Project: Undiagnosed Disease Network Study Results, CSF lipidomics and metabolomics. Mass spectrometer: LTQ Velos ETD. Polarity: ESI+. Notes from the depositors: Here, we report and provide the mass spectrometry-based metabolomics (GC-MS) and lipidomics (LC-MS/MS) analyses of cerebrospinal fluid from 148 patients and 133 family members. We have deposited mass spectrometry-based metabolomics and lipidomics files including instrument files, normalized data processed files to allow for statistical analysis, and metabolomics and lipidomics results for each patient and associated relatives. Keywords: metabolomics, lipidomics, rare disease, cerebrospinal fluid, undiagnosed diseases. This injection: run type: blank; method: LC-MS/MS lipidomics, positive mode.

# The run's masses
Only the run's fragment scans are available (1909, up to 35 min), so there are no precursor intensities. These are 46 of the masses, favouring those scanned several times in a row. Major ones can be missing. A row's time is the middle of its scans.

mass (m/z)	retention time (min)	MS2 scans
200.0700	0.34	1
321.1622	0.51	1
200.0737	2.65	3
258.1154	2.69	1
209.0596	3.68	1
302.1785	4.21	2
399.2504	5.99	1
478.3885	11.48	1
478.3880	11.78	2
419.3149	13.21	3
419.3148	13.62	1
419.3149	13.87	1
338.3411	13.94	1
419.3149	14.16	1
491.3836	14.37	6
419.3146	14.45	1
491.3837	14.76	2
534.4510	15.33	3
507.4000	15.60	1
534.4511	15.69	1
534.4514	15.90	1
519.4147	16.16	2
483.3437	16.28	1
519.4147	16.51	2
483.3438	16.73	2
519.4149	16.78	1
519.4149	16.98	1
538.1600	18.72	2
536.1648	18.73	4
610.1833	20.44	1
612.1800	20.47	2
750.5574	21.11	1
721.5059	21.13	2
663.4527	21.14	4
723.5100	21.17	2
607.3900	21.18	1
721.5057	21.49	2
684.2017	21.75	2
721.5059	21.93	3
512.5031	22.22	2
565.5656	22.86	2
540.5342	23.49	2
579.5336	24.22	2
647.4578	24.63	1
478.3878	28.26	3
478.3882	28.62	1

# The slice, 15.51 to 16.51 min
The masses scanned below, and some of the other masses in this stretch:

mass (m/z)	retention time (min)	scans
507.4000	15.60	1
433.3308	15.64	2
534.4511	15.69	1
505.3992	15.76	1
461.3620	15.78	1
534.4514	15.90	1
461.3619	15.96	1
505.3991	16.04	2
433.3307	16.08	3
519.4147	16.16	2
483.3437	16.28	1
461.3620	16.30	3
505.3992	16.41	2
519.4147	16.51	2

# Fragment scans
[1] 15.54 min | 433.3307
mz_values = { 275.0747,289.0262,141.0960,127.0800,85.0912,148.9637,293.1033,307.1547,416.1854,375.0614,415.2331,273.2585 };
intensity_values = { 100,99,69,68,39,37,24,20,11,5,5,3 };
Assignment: Ion formula probably C27H45O4+. This scan alone may not settle the call. Some main peaks are unassigned, so the spectrum may be mixed.

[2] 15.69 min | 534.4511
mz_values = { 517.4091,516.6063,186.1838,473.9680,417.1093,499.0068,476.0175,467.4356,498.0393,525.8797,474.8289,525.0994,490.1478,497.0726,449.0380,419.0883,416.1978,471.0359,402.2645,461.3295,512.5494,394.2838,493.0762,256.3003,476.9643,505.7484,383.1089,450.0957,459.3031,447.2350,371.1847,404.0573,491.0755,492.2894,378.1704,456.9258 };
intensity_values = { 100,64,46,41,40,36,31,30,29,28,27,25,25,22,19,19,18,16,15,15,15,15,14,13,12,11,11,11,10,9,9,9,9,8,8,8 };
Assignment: The ion is C33H60NO4+. This scan alone may not settle the call. Some main peaks are unassigned, so the spectrum may be mixed.

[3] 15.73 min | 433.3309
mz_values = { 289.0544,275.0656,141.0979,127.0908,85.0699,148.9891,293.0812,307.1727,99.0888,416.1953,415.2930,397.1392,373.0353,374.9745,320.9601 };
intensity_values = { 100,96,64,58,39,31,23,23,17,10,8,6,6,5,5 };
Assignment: Ion formula probably C27H45O4+. This scan alone may not settle the call. Some main peaks are unassigned, so the spectrum may be mixed.

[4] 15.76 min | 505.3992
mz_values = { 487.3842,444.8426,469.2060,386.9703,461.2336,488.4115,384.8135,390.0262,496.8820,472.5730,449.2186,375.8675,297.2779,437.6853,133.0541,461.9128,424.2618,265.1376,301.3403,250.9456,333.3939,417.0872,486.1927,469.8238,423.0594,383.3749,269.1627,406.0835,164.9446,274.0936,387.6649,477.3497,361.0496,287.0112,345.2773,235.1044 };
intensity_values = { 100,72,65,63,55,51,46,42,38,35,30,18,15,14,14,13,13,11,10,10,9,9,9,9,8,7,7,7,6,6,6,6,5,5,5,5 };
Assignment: Ion formula probably C30H53N2O4+. This scan alone may not settle the call. Some main peaks are unassigned, so the spectrum may be mixed.

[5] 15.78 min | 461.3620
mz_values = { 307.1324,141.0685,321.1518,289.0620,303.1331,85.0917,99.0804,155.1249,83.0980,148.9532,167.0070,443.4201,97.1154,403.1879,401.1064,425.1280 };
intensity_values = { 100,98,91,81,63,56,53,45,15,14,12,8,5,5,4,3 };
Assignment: Ion formula probably C29H49O4+. This scan alone may not settle the call. Some main peaks are unassigned, so the spectrum may be mixed.

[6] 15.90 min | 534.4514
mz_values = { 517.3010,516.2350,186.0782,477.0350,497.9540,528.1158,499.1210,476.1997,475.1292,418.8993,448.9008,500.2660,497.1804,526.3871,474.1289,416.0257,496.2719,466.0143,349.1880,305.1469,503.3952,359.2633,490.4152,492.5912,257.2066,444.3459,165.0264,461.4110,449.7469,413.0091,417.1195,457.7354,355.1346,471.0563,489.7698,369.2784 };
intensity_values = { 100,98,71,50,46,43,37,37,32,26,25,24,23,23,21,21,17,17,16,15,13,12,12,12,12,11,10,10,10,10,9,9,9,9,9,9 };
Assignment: The ion is C33H60NO4+. This scan alone may not settle the call. Some main peaks are unassigned, so the spectrum may be mixed.

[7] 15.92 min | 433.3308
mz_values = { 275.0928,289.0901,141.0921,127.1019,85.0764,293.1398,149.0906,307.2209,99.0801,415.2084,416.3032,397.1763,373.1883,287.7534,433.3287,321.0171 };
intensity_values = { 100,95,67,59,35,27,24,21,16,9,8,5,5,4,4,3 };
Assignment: Ion formula probably C27H45O4+. This scan alone may not settle the call. Some main peaks are unassigned, so the spectrum may be mixed.

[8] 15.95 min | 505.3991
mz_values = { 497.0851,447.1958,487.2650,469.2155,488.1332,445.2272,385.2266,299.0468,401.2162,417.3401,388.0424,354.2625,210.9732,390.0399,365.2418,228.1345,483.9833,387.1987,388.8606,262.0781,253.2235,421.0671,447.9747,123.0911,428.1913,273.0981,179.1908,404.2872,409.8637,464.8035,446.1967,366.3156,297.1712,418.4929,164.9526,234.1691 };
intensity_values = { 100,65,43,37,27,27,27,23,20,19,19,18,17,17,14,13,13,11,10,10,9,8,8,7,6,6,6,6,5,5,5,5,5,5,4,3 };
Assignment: Ion formula probably C30H53N2O4+. This scan alone may not settle the call. Some main peaks are unassigned, so the spectrum may be mixed.

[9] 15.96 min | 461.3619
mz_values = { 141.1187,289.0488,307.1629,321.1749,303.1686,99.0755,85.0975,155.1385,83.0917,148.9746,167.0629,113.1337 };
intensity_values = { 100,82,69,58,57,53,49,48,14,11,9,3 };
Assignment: The ion is C29H49O4+. This scan alone may not settle the call. Some main peaks are unassigned, so the spectrum may be mixed.

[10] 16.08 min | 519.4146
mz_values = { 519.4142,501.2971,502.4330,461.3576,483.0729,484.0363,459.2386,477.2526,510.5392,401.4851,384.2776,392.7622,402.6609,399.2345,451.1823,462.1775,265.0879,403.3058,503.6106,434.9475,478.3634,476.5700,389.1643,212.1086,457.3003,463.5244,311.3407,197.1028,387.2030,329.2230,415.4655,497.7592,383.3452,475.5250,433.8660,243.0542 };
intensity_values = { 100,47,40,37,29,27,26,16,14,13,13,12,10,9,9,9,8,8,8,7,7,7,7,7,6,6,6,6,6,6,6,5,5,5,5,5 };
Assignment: Ion formula probably C31H55N2O4+. This scan alone may not settle the call. Some main peaks are unassigned, so the spectrum may be mixed.

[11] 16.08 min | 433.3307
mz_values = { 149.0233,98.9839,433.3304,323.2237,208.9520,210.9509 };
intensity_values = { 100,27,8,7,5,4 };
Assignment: Ion formula probably C27H45O4+.
Chance of each structure for C27H44O4 [M+H]+: 2-O-decyl 1-O-nonyl benzene-1,2-dicarboxylate, CCCCCCCCCCOC(=O)c1ccccc1C(=O)OCCCCCCCCC (16%); other (84%)
Peak formulas, by exact mass: 433.3304 C27H45O4+ precursor; 323.2237 C19H31O4+; 149.0233 C8H5O3+

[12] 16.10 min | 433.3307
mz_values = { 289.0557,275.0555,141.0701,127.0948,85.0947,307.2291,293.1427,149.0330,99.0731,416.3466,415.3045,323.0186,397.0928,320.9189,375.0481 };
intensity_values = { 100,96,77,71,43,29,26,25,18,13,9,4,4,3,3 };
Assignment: Ion formula probably C27H45O4+. This scan alone may not settle the call. Some main peaks are unassigned, so the spectrum may be mixed.

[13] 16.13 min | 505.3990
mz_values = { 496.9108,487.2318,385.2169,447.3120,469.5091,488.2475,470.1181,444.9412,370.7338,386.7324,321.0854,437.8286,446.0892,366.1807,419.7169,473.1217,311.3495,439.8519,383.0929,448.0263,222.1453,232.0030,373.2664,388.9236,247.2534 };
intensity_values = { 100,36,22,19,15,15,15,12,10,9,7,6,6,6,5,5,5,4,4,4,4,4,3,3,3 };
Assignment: Ion formula probably C30H53N2O4+. This scan alone may not settle the call. Some main peaks are unassigned, so the spectrum may be mixed.

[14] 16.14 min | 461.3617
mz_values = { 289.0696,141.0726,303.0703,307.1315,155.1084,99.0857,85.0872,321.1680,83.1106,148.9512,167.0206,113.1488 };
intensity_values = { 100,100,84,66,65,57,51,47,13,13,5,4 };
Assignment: The ion is C29H49O4+. This scan alone may not settle the call. Some main peaks are unassigned, so the spectrum may be mixed.

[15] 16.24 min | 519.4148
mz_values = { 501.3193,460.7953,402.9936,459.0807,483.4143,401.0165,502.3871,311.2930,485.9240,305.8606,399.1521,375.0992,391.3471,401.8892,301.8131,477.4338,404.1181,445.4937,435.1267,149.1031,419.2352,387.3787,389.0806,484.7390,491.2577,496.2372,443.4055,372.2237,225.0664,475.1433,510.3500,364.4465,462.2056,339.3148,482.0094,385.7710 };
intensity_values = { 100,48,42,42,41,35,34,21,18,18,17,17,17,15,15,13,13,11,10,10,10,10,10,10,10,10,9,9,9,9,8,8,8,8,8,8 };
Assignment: Ion formula probably C31H55N2O4+. This scan alone may not settle the call.

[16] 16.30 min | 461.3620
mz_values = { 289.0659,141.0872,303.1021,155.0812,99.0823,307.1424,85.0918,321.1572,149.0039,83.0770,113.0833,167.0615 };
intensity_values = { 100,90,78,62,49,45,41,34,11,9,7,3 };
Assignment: Ion formula probably C29H49O4+. This scan alone may not settle the call. Some main peaks are unassigned, so the spectrum may be mixed.

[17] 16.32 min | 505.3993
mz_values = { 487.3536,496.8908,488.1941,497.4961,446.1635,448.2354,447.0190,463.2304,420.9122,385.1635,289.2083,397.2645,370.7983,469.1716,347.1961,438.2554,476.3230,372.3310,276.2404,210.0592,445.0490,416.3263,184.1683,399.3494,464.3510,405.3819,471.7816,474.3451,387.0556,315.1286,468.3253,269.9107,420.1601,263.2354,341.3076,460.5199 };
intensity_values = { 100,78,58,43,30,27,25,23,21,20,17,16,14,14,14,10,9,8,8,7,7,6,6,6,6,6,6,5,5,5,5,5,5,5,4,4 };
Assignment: Ion formula probably C30H53N2O4+. This scan alone may not settle the call. Some main peaks are unassigned, so the spectrum may be mixed.

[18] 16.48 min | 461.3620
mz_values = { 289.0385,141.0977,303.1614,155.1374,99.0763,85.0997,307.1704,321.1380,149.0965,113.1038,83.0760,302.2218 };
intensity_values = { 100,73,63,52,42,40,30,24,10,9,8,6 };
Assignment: Ion formula probably C29H49O4+. This scan alone may not settle the call. Some main peaks are unassigned, so the spectrum may be mixed.

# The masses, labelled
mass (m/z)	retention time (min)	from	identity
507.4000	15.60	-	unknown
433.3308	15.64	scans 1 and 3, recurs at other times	tentatively C27H45O4+ (the spectrum may be mixed) (perhaps background, or a peak's tail)
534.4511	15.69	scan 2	probably C33H60NO4+ (the spectrum may be mixed)
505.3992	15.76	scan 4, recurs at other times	tentatively C30H53N2O4+ (the spectrum may be mixed) (perhaps background, or a peak's tail)
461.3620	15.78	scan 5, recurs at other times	tentatively C29H49O4+ (the spectrum may be mixed) (perhaps background, or a peak's tail)
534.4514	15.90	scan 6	probably C33H60NO4+ (the spectrum may be mixed)
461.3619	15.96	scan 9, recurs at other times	probably C29H49O4+ (the spectrum may be mixed) (perhaps background, or a peak's tail)
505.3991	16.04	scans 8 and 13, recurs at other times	tentatively C30H53N2O4+ (the spectrum may be mixed) (perhaps background, or a peak's tail)
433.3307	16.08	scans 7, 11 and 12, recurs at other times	tentatively C27H45O4+ (the spectrum may be mixed) (perhaps background, or a peak's tail)
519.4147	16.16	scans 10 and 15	tentatively C31H55N2O4+ (the spectrum may be mixed)
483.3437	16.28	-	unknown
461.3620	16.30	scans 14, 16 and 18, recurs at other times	probably C29H49O4+ (the spectrum may be mixed) (perhaps background, or a peak's tail)
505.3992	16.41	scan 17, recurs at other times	tentatively C30H53N2O4+ (the spectrum may be mixed) (perhaps background, or a peak's tail)
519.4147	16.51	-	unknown